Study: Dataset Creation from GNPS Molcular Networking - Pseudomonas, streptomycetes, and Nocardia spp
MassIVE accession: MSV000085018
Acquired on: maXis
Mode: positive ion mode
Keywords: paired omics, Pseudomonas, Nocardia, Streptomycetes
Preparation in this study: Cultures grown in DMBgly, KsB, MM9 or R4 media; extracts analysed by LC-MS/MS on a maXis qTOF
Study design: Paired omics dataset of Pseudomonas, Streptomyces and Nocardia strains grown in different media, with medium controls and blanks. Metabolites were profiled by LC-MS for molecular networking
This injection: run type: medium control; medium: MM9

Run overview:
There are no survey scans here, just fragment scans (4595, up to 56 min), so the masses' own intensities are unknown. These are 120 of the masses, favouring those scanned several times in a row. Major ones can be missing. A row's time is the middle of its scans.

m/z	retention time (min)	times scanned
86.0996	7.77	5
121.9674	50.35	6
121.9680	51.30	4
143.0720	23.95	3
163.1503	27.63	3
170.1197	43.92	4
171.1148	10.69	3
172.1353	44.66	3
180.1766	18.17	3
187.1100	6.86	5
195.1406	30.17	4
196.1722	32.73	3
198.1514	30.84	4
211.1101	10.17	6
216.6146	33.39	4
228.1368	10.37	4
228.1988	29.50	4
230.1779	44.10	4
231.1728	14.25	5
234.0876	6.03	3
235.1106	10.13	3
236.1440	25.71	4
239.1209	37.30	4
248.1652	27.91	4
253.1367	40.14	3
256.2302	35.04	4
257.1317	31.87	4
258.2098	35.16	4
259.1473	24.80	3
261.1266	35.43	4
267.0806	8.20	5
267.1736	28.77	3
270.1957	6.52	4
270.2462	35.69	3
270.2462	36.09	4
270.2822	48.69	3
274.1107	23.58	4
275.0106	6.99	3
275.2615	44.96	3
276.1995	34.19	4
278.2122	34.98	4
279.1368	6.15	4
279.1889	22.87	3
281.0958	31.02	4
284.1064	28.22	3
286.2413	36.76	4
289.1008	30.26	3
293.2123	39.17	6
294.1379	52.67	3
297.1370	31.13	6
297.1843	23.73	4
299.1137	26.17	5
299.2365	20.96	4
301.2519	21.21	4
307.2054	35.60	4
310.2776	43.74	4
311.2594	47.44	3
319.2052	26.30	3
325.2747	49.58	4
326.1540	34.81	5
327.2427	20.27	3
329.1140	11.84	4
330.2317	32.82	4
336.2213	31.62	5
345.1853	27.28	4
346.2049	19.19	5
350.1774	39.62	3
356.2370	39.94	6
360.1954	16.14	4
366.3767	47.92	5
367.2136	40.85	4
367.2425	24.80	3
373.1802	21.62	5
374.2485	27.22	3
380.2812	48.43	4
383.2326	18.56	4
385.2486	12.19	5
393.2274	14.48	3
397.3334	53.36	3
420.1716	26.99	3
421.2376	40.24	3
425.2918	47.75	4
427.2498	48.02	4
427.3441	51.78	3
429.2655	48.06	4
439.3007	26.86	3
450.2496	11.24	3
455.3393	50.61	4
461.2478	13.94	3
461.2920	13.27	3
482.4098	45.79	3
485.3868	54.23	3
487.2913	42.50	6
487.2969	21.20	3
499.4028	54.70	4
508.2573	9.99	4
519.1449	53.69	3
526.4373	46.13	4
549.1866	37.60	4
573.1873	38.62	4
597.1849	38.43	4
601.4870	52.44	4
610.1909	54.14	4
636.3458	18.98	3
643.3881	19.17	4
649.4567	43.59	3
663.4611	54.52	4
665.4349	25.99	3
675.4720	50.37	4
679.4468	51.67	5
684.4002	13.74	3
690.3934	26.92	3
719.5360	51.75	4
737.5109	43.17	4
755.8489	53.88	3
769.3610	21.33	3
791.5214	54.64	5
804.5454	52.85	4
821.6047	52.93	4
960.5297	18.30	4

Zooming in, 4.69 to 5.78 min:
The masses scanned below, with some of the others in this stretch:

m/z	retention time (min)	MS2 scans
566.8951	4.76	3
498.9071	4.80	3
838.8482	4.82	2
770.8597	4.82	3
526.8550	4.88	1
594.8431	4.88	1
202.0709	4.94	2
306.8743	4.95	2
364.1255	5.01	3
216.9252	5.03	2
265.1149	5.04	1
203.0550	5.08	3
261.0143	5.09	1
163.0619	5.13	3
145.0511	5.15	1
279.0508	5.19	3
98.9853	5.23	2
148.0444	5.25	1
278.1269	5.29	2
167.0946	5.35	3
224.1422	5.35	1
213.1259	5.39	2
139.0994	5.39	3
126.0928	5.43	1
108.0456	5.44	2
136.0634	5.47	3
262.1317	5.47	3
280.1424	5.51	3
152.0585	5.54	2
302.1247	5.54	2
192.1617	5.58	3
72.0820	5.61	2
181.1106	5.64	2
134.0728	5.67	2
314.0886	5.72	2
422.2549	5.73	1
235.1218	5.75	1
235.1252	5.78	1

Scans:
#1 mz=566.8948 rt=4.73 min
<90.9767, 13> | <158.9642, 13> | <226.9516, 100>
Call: Reads as inorganic or metal-containing ion. (p = 0.80)

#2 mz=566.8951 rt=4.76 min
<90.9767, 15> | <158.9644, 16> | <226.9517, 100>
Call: Reads as inorganic or metal-containing ion. (p = 0.80)

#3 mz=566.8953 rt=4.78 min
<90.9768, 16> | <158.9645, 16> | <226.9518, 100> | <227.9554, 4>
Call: Reads as inorganic or metal-containing ion. (p = 0.80)

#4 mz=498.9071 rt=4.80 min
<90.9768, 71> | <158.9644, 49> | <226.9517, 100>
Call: Probably not a sample metabolite as such: salt cluster ion, C7H3O10F6Na6+. (p = 0.96)

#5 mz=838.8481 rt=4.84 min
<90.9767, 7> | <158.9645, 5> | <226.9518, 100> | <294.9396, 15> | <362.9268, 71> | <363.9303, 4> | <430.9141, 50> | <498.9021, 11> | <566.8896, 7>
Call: Probably not a sample metabolite as such: salt cluster ion, C12H8O20F6Na11+. (p = 0.89)

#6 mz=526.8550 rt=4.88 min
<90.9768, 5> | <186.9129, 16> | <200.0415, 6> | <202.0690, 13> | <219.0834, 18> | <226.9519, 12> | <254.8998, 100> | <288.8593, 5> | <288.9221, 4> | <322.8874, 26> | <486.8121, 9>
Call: Reads as inorganic or metal-containing ion. (p = 0.80)

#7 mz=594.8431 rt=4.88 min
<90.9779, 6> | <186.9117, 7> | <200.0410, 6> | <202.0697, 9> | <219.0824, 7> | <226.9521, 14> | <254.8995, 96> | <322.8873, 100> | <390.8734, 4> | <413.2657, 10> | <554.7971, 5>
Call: Reads as inorganic or metal-containing ion. (p = 0.80)

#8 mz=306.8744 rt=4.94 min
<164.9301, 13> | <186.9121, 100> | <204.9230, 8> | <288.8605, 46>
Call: Reads as inorganic or metal-containing ion. (p = 0.80)

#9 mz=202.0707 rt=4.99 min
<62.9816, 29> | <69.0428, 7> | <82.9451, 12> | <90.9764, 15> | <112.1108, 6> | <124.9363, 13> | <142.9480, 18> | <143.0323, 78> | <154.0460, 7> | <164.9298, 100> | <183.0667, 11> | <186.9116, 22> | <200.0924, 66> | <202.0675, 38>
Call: Composition C6H13NNaO5+; not identified further. This ion alone may not settle the call. Some main peaks are unassigned, so the spectrum may be mixed.

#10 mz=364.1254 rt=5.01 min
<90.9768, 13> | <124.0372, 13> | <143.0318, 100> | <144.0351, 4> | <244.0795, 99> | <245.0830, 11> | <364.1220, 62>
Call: C12H23NNaO10+; most likely C12H23NO10 as [M+Na]+. No structure assigned. (p = 0.98).
Peaks:
- 124.0372: C4H7NNaO2+
- 143.0318: C4H8NaO4+
- 244.0795: C8H15NNaO6+
- 364.1220: C12H23NNaO10+ precursor

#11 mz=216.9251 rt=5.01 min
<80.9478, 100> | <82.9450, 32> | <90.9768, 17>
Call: Probably not a sample metabolite as such: salt cluster ion, C2O2ClF3Na3+. (p = 0.97)

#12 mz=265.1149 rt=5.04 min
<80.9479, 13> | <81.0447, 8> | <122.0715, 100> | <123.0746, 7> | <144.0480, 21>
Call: Composition C12H17N4OS+; not identified further. (p = 1.00). Class: Diazines.
Peaks:
- 81.0447: C4H5N2+
- 122.0715: C6H8N3+
- 144.0480: C6H10NOS+

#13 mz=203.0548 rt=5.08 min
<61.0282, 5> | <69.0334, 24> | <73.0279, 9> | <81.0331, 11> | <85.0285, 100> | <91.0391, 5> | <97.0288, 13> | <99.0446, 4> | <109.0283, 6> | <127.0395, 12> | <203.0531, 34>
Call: Ion formula probably C6H12NaO6+. (p = 0.73).
Peaks:
- 61.0282: C2H5O2+
- 69.0334: C4H5O+
- 73.0279: C3H5O2+
- 81.0331: C5H5O+
- 85.0285: C4H5O2+
- 91.0391: C3H7O3+
- 97.0288: C5H5O2+
- 99.0446: C5H7O2+
- 109.0283: C6H5O2+
- 127.0395: C6H7O3+
- 203.0531: C6H12NaO6+ precursor

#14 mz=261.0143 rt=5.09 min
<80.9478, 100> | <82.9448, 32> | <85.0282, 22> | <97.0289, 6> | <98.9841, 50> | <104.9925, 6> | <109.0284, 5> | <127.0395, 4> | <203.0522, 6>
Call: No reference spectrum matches. No formula scored well. Mass differences fit C6H12O6 to 80.9478. Low-mass fragments fit 109.0284 C6H5O2+, 97.0289 C5H5O2+, 85.0282 C4H5O2+.

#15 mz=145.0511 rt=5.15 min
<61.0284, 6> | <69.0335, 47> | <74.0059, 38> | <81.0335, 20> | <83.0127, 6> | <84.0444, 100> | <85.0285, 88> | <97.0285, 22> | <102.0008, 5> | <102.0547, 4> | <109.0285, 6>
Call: Composition C6H9O4+; not identified further. (p = 1.00).
Peaks:
- 61.0284: C2H5O2+ (loss of C4H4O2)
- 69.0335: C4H5O+ (loss of C2H4O3)
- 81.0335: C5H5O+ (loss of CH2O2 + H2O)
- 83.0127: C4H3O2+ (loss of C2H6O2)
- 85.0285: C4H5O2+ (loss of C2H4O2)
- 97.0285: C5H5O2+ (loss of CH4O2)
- 109.0285: C6H5O2+ (loss of 2 H2O)

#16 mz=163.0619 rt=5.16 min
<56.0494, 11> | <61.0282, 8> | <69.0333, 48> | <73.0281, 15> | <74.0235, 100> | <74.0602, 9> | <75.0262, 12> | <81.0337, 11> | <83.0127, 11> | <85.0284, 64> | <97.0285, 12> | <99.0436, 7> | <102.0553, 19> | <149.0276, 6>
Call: Composition C6H11O5+; not identified further. This ion alone may not settle the call. (p = 0.98).
Peaks:
- 61.0282: C2H5O2+
- 69.0333: C4H5O+ (loss of C2H6O4)
- 73.0281: C3H5O2+ (loss of C3H6O3)
- 81.0337: C5H5O+
- 83.0127: C4H3O2+
- 85.0284: C4H5O2+ (loss of C2H6O3)
- 97.0285: C5H5O2+
- 99.0436: C5H7O2+ (loss of CH2O2 + H2O)

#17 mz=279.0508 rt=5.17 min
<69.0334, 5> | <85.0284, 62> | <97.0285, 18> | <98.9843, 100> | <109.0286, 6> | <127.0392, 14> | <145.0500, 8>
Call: Tentatively O=P(O)(O)OC(O)C(O)C(O)C(O)C(O)CO (C6H15O10P, [M+H]+). (p = 0.54). Class: Organic phosphoric acids and derivatives.
Peaks:
- 69.0334: C4H5O+
- 85.0284: C4H5O2+
- 97.0285: C5H5O2+
- 98.9843: H4O4P+
- 109.0286: C6H5O2+
- 127.0392: C6H7O3+
- 145.0500: C6H9O4+
Possible structures for C6H15O10P [M+H]+ (probability):
- O=P(O)(O)OC(O)C(O)C(O)C(O)C(O)CO, p=54%
- not listed, p=46%

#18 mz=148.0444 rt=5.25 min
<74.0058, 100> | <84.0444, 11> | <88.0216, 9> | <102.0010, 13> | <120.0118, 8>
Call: Composition C5H10NO2S+; not identified further. (p = 0.94). Class: Carboxylic acids and derivatives.
Peaks:
- 74.0058: C2H4NS+ (loss of C3H6O2)
- 84.0444: C4H6NO+ (loss of CH4OS)
- 88.0216: C3H6NS+ (loss of C2H4O2)
- 102.0010: C3H4NOS+ (loss of C2H6O)
- 120.0118: C3H6NO2S+ (loss of C2H4)
Possible structures (probability):
- thiomorpholine-3-carboxylic acid, O=C(O)C1CSCCN1 as [M+H]+, p=21%
- Hydroxyethylcysteine, NC(CSCCO)C(=O)O as [M+H-H2O]+, p=16%
- not listed, p=63%

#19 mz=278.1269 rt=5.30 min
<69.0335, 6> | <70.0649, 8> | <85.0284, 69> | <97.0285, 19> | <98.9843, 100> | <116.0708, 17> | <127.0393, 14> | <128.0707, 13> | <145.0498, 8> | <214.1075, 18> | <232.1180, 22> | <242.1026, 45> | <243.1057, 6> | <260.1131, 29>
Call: C11H20NO7+; most likely C11H19NO7 as [M+H]+. No structure assigned. (p = 0.76).
Peaks:
- 69.0335: C4H5O+
- 70.0649: C4H8N+
- 85.0284: C4H5O2+
- 97.0285: C5H5O2+
- 116.0708: C5H10NO2+
- 127.0393: C6H7O3+
- 128.0707: C6H10NO2+
- 145.0498: C6H9O4+
- 214.1075: C10H16NO4+ (loss of CH2O2 + H2O)
- 232.1180: C10H18NO5+ (loss of CH2O2)
- 242.1026: C11H16NO5+ (loss of 2 H2O)
- 260.1131: C11H18NO6+ (loss of H2O)

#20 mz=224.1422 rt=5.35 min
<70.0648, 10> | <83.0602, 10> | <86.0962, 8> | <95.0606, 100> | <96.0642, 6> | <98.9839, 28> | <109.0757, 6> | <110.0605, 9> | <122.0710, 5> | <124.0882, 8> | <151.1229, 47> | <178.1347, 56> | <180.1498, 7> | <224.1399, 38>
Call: Ion formula probably C11H18N3O2+. (p = 0.61).
Peaks:
- 70.0648: C4H8N+
- 83.0602: C4H7N2+
- 86.0962: C5H12N+
- 95.0606: C5H7N2+
- 109.0757: C6H9N2+
- 110.0605: C6H8NO+
- 122.0710: C6H8N3+
- 151.1229: C9H15N2+ (loss of C2H3NO2)
- 178.1347: C10H16N3+ (loss of CH2O2)
- 180.1498: C10H18N3+ (loss of CO2)
- 224.1399: C11H18N3O2+ precursor

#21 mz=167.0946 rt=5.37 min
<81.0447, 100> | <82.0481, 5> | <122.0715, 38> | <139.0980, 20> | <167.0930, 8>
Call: Tentatively 4-amino-5-formamidomethyl-2-methylpyrimidine, Cc1ncc(CNC=O)c(N)n1 (C7H10N4O, [M+H]+). (p = 0.65). Class: Diazines.
Peaks:
- 81.0447: C4H5N2+ (loss of C3H6N2O)
- 122.0715: C6H8N3+ (loss of CH3NO)
- 139.0980: C6H11N4+ (loss of CO)
- 167.0930: C7H11N4O+ precursor
Possible structures for C7H10N4O [M+H]+ (probability):
- 4-amino-5-formamidomethyl-2-methylpyrimidine, Cc1ncc(CNC=O)c(N)n1, p=65%
- not listed, p=35%

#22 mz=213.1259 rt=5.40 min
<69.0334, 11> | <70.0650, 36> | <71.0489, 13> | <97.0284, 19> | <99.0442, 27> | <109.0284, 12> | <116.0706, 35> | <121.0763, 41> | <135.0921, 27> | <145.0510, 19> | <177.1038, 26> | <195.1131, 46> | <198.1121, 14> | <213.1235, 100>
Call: Ion formula probably C10H17N2O3+. The call may need more than this one scan. (p = 0.74).
Peaks:
- 69.0334: C4H5O+
- 70.0650: C4H8N+
- 71.0489: C4H7O+
- 97.0284: C5H5O2+
- 99.0442: C5H7O2+
- 109.0284: C6H5O2+
- 116.0706: C5H10NO2+ (loss of C5H7NO)
- 121.0763: C7H9N2+ (loss of C3H8O3)
- 135.0921: C8H11N2+ (loss of C2H6O3)
- 195.1131: C10H15N2O2+ (loss of H2O)
- 213.1235: C10H17N2O3+ precursor

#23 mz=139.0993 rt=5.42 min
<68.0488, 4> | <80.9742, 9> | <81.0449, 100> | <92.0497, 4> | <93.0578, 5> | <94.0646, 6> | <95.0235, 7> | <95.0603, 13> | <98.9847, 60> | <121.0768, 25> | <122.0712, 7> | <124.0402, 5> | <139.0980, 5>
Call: Composition C6H11N4+; not identified further. May be an in-source fragment. (p = 1.00).
Peaks:
- 68.0488: C4H6N+ (loss of C2H5N3)
- 81.0449: C4H5N2+ (loss of C2H6N2)
- 95.0603: C5H7N2+ (loss of CH4N2)
- 122.0712: C6H8N3+ (loss of NH3)
- 139.0980: C6H11N4+ precursor

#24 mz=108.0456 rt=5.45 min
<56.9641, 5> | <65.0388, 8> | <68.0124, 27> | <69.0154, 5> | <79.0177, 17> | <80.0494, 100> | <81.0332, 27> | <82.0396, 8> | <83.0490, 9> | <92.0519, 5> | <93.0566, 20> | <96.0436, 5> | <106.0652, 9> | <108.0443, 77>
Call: Composition C6H6NO+; not identified further. This scan alone may not settle the call. (p = 0.97).
Peaks:
- 65.0388: C5H5+ (loss of HNCO)
- 68.0124: C3H2NO+ (loss of C3H4)
- 79.0177: C5H3O+ (loss of CH3N)
- 80.0494: C5H6N+ (loss of CO)
- 81.0332: C5H5O+ (loss of HCN)
- 108.0443: C6H6NO+ precursor

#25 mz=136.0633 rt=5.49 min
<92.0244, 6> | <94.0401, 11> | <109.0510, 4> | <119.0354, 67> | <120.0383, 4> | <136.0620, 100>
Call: Putatively Adenine (C5H5N5, [M+H]+): Nc1ncnc2[nH]cnc12 Regioisomers cannot be ruled out by MS2. Compound class: Imidazopyrimidines.
Peaks:
- 92.0244: C4H2N3+ (loss of CH4N2)
- 94.0401: C4H4N3+ (loss of CH2N2)
- 109.0510: C4H5N4+ (loss of HCN)
- 119.0354: C5H3N4+ (loss of NH3)
- 136.0620: C5H6N5+ precursor

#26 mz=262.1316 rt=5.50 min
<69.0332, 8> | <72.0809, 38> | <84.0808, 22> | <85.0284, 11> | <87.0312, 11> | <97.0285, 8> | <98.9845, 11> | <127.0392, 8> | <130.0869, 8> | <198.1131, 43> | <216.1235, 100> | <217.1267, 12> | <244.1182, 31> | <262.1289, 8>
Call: Composition C11H20NO6+; not identified further. (p = 1.00). Class: Carboxylic acids and derivatives.
Peaks:
- 69.0332: C4H5O+
- 72.0809: C4H10N+
- 84.0808: C5H10N+
- 85.0284: C4H5O2+
- 97.0285: C5H5O2+
- 127.0392: C6H7O3+
- 130.0869: C6H12NO2+
- 198.1131: C10H16NO3+ (loss of CH2O2 + H2O)
- 216.1235: C10H18NO4+ (loss of CH2O2)
- 244.1182: C11H18NO5+ (loss of H2O)
- 262.1289: C11H20NO6+ precursor

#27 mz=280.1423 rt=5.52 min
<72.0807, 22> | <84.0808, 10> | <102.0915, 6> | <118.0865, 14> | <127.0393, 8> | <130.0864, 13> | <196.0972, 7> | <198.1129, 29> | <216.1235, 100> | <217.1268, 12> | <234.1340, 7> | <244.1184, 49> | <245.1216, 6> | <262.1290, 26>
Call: Level 3: related to the [M+H]+ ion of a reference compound, CC(C)(C)C(N)C(=O)OCC(=O)C(O)C(O)C(O)CO, with -CH2 (-14.0157 Da). Ion C11H22NO7+, neutral C11H21NO7. Likely change: one CH2 fewer (demethylated form or lower homolog). Treat the relationship as a lead only.
Peaks:
- 72.0807: C4H10N+
- 84.0808: C5H10N+
- 102.0915: C5H12NO+
- 118.0865: C5H12NO2+
- 130.0864: C6H12NO2+
- 196.0972: C10H14NO3+
- 198.1129: C10H16NO3+
- 216.1235: C10H18NO4+ (loss of CH2O2 + H2O)
- 234.1340: C10H20NO5+ (loss of CH2O2)
- 244.1184: C11H18NO5+ (loss of 2 H2O)

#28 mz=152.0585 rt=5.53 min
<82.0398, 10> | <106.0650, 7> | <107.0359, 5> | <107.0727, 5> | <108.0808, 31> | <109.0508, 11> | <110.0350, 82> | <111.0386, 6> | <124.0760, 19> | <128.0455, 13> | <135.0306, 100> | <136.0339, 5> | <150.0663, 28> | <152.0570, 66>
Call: Composition C5H6N5O+; not identified further. (p = 1.00). Class: Imidazopyrimidines.
Peaks:
- 82.0398: C3H4N3+ (loss of C2H2N2O)
- 107.0359: C4H3N4+ (loss of CH3NO)
- 109.0508: C4H5N4+ (loss of HNCO)
- 110.0350: C4H4N3O+ (loss of CH2N2)
- 135.0306: C5H3N4O+ (loss of NH3)
- 152.0570: C5H6N5O+ precursor

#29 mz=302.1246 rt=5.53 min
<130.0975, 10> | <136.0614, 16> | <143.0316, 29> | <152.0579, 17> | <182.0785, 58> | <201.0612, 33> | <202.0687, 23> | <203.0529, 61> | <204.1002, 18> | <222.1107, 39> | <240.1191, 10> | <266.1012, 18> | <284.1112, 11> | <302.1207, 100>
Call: Appears at about the same time as scan 27, and together they fit one molecule, C11H21NO7, as [M+H]+ there and [M+Na]+ here. That would make the ion C11H21NNaO7+.
Peaks:
- 136.0614: C4H10NO4+
- 143.0316: C4H8NaO4+
- 182.0785: C7H13NNaO3+
- 202.0687: C6H13NNaO5+
- 203.0529: C6H12NaO6+ (loss of C5H9NO)
- 222.1107: C10H17NNaO3+ (loss of CH4O4)
- 284.1112: C11H19NNaO6+ (loss of H2O)
- 302.1207: C11H21NNaO7+ precursor

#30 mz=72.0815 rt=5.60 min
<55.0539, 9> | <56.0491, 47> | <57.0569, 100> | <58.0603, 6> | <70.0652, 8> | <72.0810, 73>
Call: Composition C4H10N+; not identified further. (p = 1.00).
Peaks:
- 55.0539: C4H7+ (loss of NH3)
- 56.0491: C3H6N+ (loss of CH4)
- 72.0810: C4H10N+ precursor

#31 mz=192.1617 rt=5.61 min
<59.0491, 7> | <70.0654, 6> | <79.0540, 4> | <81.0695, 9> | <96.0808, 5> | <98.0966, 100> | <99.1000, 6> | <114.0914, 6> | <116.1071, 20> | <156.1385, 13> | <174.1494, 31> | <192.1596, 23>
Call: Likely Triisopropanolamine, CC(O)CN(CC(C)O)CC(C)O (C9H21NO3, [M+H]+). (p = 0.86). Class: Organonitrogen compounds.
Peaks:
- 59.0491: C3H7O+
- 70.0654: C4H8N+
- 79.0540: C6H7+
- 81.0695: C6H9+
- 96.0808: C6H10N+
- 98.0966: C6H12N+
- 114.0914: C6H12NO+
- 116.1071: C6H14NO+ (loss of C3H8O2)
- 156.1385: C9H18NO+ (loss of 2 H2O)
- 174.1494: C9H20NO2+ (loss of H2O)
- 192.1596: C9H22NO3+ precursor
Possible structures for C9H21NO3 [M+H]+ (probability):
- Triisopropanolamine, CC(O)CN(CC(C)O)CC(C)O, p=86%
- not listed, p=14%

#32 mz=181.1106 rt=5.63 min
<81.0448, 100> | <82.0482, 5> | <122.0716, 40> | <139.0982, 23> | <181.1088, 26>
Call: Tentatively N-[(4-amino-2-methylpyrimidin-5-yl)methyl]acetamide, CC(=O)NCc1cnc(C)nc1N (C8H12N4O, [M+H]+). (p = 0.57). Class: Diazines.
Peaks:
- 81.0448: C4H5N2+
- 122.0716: C6H8N3+ (loss of C2H5NO)
- 139.0982: C6H11N4+ (loss of C2H2O)
- 181.1088: C8H13N4O+ precursor
Possible structures for C8H12N4O [M+H]+ (probability):
- N-[(4-amino-2-methylpyrimidin-5-yl)methyl]acetamide, CC(=O)NCc1cnc(C)nc1N, p=57%
- not listed, p=43%

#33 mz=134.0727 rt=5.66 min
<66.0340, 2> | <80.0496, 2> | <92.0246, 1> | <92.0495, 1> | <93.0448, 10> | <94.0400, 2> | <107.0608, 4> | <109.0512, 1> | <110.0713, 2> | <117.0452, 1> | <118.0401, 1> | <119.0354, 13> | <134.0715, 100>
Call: Composition C7H8N3+; not identified further. (p = 0.99).
Peaks:
- 66.0340: C4H4N+ (loss of C3H4N2)
- 80.0496: C5H6N+ (loss of C2H2N2)
- 92.0246: C4H2N3+ (loss of C3H6)
- 92.0495: C6H6N+ (loss of CH2N2)
- 93.0448: C5H5N2+ (loss of C2H3N)
- 94.0400: C4H4N3+ (loss of C3H4)
- 107.0608: C6H7N2+ (loss of HCN)
- 117.0452: C7H5N2+ (loss of NH3)
- 118.0401: C6H4N3+ (loss of CH4)
- 134.0715: C7H8N3+ precursor

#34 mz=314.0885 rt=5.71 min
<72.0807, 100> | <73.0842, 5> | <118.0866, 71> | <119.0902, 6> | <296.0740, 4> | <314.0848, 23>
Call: Composition C11H17NNaO8+; not identified further. This ion alone may not settle the call. (p = 0.91).
Peaks:
- 72.0807: C4H10N+
- 118.0866: C5H12NO2+
- 296.0740: C11H15NNaO7+ (loss of H2O)
- 314.0848: C11H17NNaO8+ precursor

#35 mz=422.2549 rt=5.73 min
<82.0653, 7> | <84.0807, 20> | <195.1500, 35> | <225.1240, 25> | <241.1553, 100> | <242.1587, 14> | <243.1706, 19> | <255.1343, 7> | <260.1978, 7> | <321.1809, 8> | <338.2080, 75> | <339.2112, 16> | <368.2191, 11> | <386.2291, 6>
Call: C18H36N3O8+; most likely C18H35N3O8 as [M+H]+. No structure assigned. (p = 0.92). Class: Carboxylic acids and derivatives.
Peaks:
- 82.0653: C5H8N+
- 84.0807: C5H10N+
- 195.1500: C11H19N2O+
- 225.1240: C11H17N2O3+
- 241.1553: C12H21N2O3+
- 243.1706: C12H23N2O3+
- 260.1978: C12H26N3O3+
- 321.1809: C17H25N2O4+
- 338.2080: C17H28N3O4+
- 368.2191: C18H30N3O5+ (loss of 3 H2O)
- 386.2291: C18H32N3O6+ (loss of 2 H2O)

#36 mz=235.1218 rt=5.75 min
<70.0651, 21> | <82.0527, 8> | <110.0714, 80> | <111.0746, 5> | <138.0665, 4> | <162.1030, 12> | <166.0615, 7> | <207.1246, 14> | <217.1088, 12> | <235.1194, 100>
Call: Likely Cyclo(his-pro), O=C1C(Cc2cnc[nH]2)N=C(O)C2CCCN12 or a close isomer (C11H14N4O2, [M+H]+). (p = 0.90). Class: Carboxylic acids and derivatives.
Peaks:
- 70.0651: C4H8N+
- 110.0714: C5H8N3+
- 138.0665: C6H8N3O+ (loss of C5H7NO)
- 162.1030: C9H12N3+ (loss of C2H3NO2)
- 166.0615: C7H8N3O2+ (loss of C4H7N)
- 207.1246: C10H15N4O+ (loss of CO)
- 217.1088: C11H13N4O+ (loss of H2O)
- 235.1194: C11H15N4O2+ precursor
Possible structures for C11H14N4O2 [M+H]+ (probability):
- Cyclo(his-pro), O=C1C(Cc2cnc[nH]2)N=C(O)C2CCCN12, p=43%
- not listed, p=57%

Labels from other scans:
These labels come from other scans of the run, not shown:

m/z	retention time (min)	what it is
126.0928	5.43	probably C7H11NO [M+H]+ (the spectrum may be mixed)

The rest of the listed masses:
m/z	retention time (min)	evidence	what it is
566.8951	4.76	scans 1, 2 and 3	probably an inorganic or metal-containing ion
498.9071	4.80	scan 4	probably a salt cluster ion
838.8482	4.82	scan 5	probably a salt cluster ion
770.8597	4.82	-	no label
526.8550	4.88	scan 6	probably an inorganic or metal-containing ion
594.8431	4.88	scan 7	probably an inorganic or metal-containing ion
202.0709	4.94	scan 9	probably C6H13NNaO5+ (the spectrum may be mixed)
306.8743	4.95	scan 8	probably an inorganic or metal-containing ion
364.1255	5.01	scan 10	probably C12H23NO10 [M+Na]+
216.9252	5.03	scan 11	probably a salt cluster ion
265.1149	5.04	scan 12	C12H17N4OS+
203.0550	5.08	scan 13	tentatively C6H12NaO6+
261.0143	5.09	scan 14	no label
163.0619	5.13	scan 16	probably C6H11O5+
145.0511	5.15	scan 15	C6H9O4+
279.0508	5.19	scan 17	tentatively O=P(O)(O)OC(O)C(O)C(O)C(O)C(O)CO, C6H15O10P [M+H]+
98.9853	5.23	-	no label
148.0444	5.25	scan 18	C5H10NO2S+
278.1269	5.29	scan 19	probably C11H19NO7 [M+H]+
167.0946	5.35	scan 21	tentatively 4-amino-5-formamidomethyl-2-methylpyrimidine, C7H10N4O [M+H]+
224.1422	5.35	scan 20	tentatively C11H18N3O2+
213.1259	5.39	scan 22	tentatively C10H17N2O3+
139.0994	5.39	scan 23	C6H11N4+
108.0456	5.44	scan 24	probably C6H6NO+
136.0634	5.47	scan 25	putatively Adenine, C5H5N5 [M+H]+
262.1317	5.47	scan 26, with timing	probably [M+H-H2O]+ of the molecule that gives 280.1424 (C11H21NO7)
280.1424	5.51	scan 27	probably C11H21NO7 [M+H]+
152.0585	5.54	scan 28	C5H6N5O+
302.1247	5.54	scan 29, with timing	probably [M+Na]+ of the molecule that gives 280.1424 (C11H21NO7)
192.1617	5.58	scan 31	likely Triisopropanolamine, C9H21NO3 [M+H]+, usually a lab contaminant
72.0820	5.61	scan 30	C4H10N+
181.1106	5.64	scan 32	tentatively N-[(4-amino-2-methylpyrimidin-5-yl)methyl]acetamide, C8H12N4O [M+H]+
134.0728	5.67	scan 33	C7H8N3+
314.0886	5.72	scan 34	probably C11H17NNaO8+
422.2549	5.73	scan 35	probably C18H35N3O8 [M+H]+
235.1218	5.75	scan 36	likely Cyclo(his-pro) or an isomer, C11H14N4O2 [M+H]+
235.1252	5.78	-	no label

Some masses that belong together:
- At 5.51 min, 3 masses probably come from one molecule, C11H21NO7: 280.1424 [M+H]+, 302.1247 [M+Na]+ and 262.1317 [M+H-H2O]+.